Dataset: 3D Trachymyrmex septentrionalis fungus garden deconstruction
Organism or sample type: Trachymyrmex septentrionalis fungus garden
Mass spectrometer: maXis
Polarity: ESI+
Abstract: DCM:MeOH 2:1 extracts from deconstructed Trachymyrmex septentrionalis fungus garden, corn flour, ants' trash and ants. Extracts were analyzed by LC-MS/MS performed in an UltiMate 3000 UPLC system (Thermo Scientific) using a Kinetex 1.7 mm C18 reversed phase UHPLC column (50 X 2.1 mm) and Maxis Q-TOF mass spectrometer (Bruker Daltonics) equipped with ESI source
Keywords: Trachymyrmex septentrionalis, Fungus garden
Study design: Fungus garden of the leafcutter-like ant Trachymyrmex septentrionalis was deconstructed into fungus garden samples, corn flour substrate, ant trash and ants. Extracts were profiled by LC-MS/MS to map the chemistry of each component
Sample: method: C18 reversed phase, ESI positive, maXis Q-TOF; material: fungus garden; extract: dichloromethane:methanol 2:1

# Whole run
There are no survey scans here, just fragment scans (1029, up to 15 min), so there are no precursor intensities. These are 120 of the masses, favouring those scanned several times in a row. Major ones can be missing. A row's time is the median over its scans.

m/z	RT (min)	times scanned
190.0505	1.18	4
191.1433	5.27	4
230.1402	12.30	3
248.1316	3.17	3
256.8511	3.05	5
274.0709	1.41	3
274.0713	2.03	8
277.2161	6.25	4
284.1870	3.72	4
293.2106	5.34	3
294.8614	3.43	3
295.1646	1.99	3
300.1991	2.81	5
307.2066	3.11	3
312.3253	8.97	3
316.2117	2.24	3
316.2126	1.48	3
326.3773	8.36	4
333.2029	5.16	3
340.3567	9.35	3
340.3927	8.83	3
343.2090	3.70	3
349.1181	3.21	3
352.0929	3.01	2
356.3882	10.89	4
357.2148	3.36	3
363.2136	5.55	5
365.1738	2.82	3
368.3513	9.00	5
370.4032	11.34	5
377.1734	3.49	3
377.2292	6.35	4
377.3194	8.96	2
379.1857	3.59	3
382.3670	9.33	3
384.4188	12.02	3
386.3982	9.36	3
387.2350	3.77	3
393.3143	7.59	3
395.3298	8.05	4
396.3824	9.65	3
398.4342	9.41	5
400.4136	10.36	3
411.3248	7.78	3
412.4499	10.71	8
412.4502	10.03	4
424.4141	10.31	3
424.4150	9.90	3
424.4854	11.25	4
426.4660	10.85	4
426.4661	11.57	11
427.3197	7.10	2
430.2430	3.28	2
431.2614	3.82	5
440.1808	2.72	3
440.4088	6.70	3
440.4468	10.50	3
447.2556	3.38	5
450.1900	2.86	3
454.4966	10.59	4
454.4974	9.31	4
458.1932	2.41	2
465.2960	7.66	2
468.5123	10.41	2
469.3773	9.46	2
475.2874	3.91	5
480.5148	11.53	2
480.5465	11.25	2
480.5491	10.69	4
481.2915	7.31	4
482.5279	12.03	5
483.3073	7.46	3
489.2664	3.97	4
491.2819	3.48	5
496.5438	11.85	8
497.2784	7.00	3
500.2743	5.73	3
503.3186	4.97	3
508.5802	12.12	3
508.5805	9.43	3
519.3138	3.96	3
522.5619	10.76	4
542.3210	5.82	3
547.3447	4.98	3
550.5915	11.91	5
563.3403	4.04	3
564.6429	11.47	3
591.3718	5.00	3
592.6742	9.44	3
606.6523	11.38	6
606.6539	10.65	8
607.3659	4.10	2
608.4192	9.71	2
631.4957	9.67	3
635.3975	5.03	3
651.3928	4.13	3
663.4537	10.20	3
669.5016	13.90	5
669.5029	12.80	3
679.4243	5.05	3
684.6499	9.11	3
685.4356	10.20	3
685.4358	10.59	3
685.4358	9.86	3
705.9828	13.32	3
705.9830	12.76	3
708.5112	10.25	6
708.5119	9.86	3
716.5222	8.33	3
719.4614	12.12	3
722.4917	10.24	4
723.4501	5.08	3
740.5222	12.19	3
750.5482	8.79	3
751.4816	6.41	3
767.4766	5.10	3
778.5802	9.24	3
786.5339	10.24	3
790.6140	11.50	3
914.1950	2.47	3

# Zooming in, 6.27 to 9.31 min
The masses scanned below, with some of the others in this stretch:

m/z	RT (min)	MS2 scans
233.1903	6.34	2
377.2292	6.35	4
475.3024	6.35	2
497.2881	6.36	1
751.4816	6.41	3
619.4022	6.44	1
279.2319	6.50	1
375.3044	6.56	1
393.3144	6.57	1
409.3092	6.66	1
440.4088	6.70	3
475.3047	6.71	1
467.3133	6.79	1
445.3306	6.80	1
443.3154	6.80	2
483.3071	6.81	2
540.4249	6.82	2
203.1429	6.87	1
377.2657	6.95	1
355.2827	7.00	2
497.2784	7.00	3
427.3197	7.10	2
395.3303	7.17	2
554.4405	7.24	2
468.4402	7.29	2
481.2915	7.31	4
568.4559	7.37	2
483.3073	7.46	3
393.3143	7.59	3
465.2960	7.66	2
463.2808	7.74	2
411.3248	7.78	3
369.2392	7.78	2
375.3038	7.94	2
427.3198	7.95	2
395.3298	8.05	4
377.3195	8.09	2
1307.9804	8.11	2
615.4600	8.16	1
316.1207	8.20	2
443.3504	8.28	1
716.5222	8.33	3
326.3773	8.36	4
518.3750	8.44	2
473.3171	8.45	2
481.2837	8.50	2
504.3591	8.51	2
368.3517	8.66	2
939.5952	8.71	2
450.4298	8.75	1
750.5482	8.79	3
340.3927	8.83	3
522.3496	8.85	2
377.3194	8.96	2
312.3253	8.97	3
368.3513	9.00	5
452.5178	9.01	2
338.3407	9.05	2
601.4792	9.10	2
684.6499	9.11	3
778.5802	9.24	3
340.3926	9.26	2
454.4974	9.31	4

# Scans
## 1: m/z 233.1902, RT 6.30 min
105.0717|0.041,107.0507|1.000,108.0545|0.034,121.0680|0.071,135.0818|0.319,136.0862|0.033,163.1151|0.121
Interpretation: Best ion formula, uncertain: C16H25O+. The call may need more than this one scan. Much of the strong signal is not assigned to this ion.

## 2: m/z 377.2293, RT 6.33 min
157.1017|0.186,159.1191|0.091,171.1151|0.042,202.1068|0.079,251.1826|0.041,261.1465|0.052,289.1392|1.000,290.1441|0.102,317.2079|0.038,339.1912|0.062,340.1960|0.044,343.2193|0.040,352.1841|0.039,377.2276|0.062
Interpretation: Best ion formula, uncertain: C20H34NaO5+. This scan alone may not settle the call.

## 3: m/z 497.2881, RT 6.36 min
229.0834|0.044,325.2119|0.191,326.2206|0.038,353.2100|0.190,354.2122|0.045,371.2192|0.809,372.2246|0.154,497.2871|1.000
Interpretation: C28H42NaO6+; most likely C28H42O6 as [M+Na]+. No structure assigned. (p = 0.85). Class: Prenol lipids.
Annotated peaks: 497.2871: precursor; 371.2192: C21H32NaO4+ (C7H10O2 lost); 229.0834: C12H14NaO3+

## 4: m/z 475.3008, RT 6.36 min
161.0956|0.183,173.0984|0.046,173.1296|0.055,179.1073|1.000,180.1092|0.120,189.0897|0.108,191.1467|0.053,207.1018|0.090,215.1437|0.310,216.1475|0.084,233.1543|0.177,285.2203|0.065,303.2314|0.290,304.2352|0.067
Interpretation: Comes out with scan 3, and the two masses fit one molecule, C28H42O6, as [M+Na]+ there and [M+H]+ here. That would make the ion C28H43O6+.
Annotated peaks: 303.2314: C20H31O2+ (C8H12O4 lost); 233.1543: C15H21O2+; 215.1437: C15H19O+; 207.1018: C12H15O3+; 179.1073: C11H15O2+; 161.0956: C11H13O+

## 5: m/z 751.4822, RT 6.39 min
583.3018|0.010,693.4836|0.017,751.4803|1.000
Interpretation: C36H72NaO14+; most likely C36H72O14 as [M+Na]+. No structure assigned. This scan alone may not settle the call. (p = 0.72).
Possible structures for C36H72O14 [M+Na]+ (probability): 0.36 CCCCCCCCCCCCOCCOCCOCCOCCOCCOCCOCCOCCOCCOCCOCCOCC(=O)O; 0.64 other
Annotated peaks: 751.4803: precursor; 693.4836: C36H69O12+

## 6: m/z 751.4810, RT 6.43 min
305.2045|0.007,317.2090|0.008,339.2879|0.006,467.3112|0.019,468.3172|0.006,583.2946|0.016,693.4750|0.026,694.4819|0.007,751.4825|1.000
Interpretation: C36H72NaO14+; most likely C36H72O14 as [M+Na]+. No structure assigned. This scan alone may not settle the call. (p = 0.72).
Possible structures for C36H72O14 [M+Na]+ (probability): 0.36 CCCCCCCCCCCCOCCOCCOCCOCCOCCOCCOCCOCCOCCOCCOCCOCC(=O)O; 0.64 other
Annotated peaks: 751.4825: precursor; 693.4750: C34H70NaO12+ (C2H2O2 lost); 583.2946: C24H48NaO14+ (C12H24 lost); 339.2879: C19H40NaO3+

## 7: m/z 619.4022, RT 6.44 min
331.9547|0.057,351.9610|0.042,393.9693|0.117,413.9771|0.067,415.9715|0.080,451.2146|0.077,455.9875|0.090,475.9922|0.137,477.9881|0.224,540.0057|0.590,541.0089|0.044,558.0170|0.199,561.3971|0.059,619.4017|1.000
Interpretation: Best ion formula, uncertain: C30H60NaO11+. Much of the strong signal is not assigned to this ion.

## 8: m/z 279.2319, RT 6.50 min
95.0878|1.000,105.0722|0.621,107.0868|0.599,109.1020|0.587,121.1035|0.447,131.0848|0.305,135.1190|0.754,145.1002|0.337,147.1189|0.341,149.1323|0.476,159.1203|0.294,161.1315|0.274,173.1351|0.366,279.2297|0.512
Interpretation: Fragments with one fitting formula: 109.1020 C8H13+, 107.0868 C8H11+.

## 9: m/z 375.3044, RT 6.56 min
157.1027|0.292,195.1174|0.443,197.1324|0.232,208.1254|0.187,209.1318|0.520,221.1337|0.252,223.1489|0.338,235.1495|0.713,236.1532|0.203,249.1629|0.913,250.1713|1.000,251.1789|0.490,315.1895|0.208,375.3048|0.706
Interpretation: Best ion formula, uncertain: C28H39+. This ion alone may not settle the call. (p = 0.83).
Annotated peaks: 375.3048: precursor; 251.1789: C19H23+ (C9H16 lost); 250.1713: C19H22+•; 235.1495: C18H19+ (C10H20 lost); 223.1489: C17H19+ (C11H20 lost); 221.1337: C17H17+ (C11H22 lost); 209.1318: C16H17+ (C12H22 lost); 208.1254: C16H16+•; 197.1324: C15H17+ (C13H22 lost); 195.1174: C15H15+ (C13H24 lost); 157.1027: C12H13+

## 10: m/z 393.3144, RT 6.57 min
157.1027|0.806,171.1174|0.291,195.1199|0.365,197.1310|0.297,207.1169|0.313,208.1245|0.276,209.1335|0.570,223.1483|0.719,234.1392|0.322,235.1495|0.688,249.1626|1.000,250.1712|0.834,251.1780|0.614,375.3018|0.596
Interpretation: Best ion formula, uncertain: C28H41O+. (p = 0.86).
Annotated peaks: 250.1712: C19H22+•; 235.1495: C18H19+ (C10H22O lost); 223.1483: C17H19+ (C11H22O lost); 209.1335: C16H17+ (C12H24O lost); 208.1245: C16H16+•; 207.1169: C16H15+ (C12H26O lost); 171.1174: C13H15+; 157.1027: C12H13+

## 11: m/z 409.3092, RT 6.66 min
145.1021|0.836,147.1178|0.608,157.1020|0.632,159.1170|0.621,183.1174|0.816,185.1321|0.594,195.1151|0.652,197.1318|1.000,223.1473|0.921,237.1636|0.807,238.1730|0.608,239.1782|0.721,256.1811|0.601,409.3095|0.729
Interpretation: Best ion formula, uncertain: C28H41O2+. (p = 0.79).
Annotated peaks: 409.3095: precursor; 238.1730: C18H22+•; 237.1636: C18H21+ (C10H20O2 lost); 185.1321: C14H17+; 183.1174: C14H15+; 159.1170: C12H15+; 157.1020: C12H13+; 147.1178: C11H15+; 145.1021: C11H13+

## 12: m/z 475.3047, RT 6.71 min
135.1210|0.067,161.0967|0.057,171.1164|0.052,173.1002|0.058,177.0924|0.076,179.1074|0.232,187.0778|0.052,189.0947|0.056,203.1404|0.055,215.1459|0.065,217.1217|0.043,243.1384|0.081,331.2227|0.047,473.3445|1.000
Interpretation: Best ion formula, uncertain: C28H43O6+. Much of the strong signal is not assigned to this ion.

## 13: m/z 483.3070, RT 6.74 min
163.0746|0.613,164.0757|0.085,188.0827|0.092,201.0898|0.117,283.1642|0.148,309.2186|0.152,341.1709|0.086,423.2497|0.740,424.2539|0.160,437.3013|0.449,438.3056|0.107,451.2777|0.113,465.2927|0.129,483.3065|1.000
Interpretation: Precursor loses CH2O2 to 437.3013.

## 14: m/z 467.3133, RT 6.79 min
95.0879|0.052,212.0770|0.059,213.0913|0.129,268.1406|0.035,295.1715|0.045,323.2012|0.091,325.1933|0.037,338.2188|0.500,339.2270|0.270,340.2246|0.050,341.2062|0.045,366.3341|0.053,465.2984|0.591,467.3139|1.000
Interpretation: The ion is C28H44NaO4+. This ion alone may not settle the call.

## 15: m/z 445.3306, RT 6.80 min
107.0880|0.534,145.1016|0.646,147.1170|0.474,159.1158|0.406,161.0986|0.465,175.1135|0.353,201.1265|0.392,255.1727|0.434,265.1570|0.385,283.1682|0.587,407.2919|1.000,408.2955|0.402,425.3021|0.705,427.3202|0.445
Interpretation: The ion is C28H45O4+. This scan alone may not settle the call.

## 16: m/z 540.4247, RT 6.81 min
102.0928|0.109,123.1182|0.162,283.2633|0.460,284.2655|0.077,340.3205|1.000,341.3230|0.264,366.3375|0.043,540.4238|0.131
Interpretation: C31H58NO6+; most likely C31H57NO6 as [M+H]+. No structure assigned. (p = 0.81).
Possible structures for C31H57NO6 [M+H]+ (probability): 0.23 CCCCCCCCCCCCCCCC(=O)OCCN1C(C)(C)CC(OC(=O)CCC(=O)O)CC1(C)C (in silico); 0.77 other
Annotated peaks: 540.4238: precursor; 366.3375: C23H44NO2+ (C8H14O4 lost); 340.3205: C21H42NO2+; 283.2633: C18H35O2+; 123.1182: C9H15+; 102.0928: C5H12NO+

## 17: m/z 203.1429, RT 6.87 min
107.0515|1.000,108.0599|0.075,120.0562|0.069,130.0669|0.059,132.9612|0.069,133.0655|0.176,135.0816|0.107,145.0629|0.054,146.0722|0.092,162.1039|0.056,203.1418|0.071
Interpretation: Best ion formula, uncertain: C14H19O+. This scan alone may not settle the call. Much of the strong signal is not assigned to this ion.

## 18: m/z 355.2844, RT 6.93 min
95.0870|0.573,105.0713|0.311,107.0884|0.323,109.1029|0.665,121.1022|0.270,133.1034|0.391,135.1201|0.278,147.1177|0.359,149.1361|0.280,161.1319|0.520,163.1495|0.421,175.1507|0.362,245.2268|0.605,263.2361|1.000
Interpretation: The ion is C21H39O4+. This scan alone may not settle the call.

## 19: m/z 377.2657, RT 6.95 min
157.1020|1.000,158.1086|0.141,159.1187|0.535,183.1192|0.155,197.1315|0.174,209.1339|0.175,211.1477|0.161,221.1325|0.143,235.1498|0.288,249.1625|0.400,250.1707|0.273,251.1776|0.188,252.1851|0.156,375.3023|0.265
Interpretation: The ion is C21H38NaO4+. This ion alone may not settle the call.

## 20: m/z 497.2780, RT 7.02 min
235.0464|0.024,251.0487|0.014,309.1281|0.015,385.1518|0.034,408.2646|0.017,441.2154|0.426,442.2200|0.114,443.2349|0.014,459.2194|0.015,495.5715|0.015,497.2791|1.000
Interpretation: Tentatively Cc1c(C)c(S(=O)(=O)NC(N)=NCCCC(N)C(=O)OC(C)(C)C)c(C)c2c1OC(C)(C)CC2 (C24H40N4O5S, [M+H]+). This scan alone may not settle the call. (p = 0.54).
Possible structures for C24H40N4O5S [M+H]+ (probability): 0.54 Cc1c(C)c(S(=O)(=O)NC(N)=NCCCC(N)C(=O)OC(C)(C)C)c(C)c2c1OC(C)(C)CC2; 0.46 other
Annotated peaks: 497.2791: precursor; 441.2154: C20H33N4O5S+ (C4H8 lost); 235.0464: C9H7N4O4+

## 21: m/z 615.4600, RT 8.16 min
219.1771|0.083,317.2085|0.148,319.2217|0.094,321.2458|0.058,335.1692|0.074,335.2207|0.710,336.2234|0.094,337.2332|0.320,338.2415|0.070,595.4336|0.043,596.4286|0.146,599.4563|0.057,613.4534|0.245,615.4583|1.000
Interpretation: Best ion formula, uncertain: C36H64NaO6+.

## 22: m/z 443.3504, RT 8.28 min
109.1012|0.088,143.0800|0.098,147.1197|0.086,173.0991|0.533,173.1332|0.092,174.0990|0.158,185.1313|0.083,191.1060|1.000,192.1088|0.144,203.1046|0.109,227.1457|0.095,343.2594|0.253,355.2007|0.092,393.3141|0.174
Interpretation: C29H47O3+; most likely C29H46O3 as [M+H]+. No structure assigned.

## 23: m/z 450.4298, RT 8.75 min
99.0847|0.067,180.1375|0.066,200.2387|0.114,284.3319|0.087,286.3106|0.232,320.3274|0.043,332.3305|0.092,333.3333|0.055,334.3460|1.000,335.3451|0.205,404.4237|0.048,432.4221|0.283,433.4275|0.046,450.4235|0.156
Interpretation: Best ion formula, uncertain: C29H56NO2+. (p = 0.82).
Annotated peaks: 432.4221: C29H54NO+ (H2O lost); 334.3460: C23H44N+ (C6H12O2 lost); 332.3305: C23H42N+ (C6H14O2 lost); 286.3106: C18H40NO+ (C11H16O lost); 284.3319: C19H42N+ (C10H14O2 lost); 200.2387: C13H30N+

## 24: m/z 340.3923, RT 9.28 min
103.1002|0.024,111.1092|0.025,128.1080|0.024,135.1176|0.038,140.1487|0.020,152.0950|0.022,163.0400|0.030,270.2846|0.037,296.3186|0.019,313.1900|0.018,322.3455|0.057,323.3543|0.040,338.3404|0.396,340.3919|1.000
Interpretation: Fragments with one fitting formula: 135.1176 C10H15+, 128.1080 C7H14NO+.

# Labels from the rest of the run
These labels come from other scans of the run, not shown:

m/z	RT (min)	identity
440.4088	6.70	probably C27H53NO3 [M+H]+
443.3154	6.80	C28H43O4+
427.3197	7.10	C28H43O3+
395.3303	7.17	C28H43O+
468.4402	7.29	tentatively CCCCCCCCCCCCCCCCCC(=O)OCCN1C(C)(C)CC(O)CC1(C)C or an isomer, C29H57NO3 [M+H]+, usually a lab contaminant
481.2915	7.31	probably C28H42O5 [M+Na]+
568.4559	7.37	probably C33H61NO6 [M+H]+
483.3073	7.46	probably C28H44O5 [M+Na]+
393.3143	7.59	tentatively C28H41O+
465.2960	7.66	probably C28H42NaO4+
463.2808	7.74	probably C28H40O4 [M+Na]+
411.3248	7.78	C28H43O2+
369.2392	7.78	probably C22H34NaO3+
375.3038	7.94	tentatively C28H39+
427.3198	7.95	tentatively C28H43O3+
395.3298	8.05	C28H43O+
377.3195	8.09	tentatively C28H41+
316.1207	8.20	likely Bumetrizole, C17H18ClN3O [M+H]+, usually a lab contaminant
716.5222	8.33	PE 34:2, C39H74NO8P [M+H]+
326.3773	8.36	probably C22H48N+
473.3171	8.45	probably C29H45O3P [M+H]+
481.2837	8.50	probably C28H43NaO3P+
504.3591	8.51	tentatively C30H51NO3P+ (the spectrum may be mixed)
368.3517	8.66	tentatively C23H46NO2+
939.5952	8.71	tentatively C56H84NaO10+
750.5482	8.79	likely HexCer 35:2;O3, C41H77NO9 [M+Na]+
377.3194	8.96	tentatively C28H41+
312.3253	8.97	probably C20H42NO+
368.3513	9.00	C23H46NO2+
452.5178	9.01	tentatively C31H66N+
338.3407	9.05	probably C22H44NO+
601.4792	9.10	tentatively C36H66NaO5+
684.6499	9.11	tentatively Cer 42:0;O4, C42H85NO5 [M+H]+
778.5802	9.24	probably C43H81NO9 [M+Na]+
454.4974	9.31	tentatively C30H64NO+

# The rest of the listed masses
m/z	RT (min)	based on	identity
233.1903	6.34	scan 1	tentatively C16H25O+ (the spectrum may be mixed)
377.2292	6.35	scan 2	tentatively C20H34NaO5+
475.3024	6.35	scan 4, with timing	probably [M+H]+ of the molecule that gives 497.2881 (C28H42O6)
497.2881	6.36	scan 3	probably C28H42O6 [M+Na]+
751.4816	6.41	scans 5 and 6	probably C36H72O14 [M+Na]+
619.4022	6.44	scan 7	tentatively C30H60NaO11+ (the spectrum may be mixed)
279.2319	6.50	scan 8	unknown
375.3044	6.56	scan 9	tentatively C28H39+
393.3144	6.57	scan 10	tentatively C28H41O+
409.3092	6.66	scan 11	tentatively C28H41O2+
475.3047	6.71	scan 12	tentatively C28H43O6+ (the spectrum may be mixed)
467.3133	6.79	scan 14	probably C28H44NaO4+
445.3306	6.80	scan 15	probably C28H45O4+
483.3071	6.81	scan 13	unknown
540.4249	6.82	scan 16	probably C31H57NO6 [M+H]+
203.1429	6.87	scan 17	tentatively C14H19O+ (the spectrum may be mixed)
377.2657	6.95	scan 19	probably C21H38NaO4+
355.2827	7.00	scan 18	probably C21H39O4+
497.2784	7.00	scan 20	tentatively Cc1c(C)c(S(=O)(=O)NC(N)=NCCCC(N)C(=O)OC(C)(C)C)c(C)c2c1OC(C)(C)CC2, C24H40N4O5S [M+H]+
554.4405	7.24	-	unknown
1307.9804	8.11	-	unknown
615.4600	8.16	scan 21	tentatively C36H64NaO6+
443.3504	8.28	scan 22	probably C29H46O3 [M+H]+
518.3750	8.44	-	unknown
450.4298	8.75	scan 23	tentatively C29H56NO2+
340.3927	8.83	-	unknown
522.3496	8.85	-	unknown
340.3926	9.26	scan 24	unknown

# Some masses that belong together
- At 6.36 min, 2 masses probably come from one molecule, C28H42O6: 497.2881 [M+Na]+ and 475.3024 [M+H]+.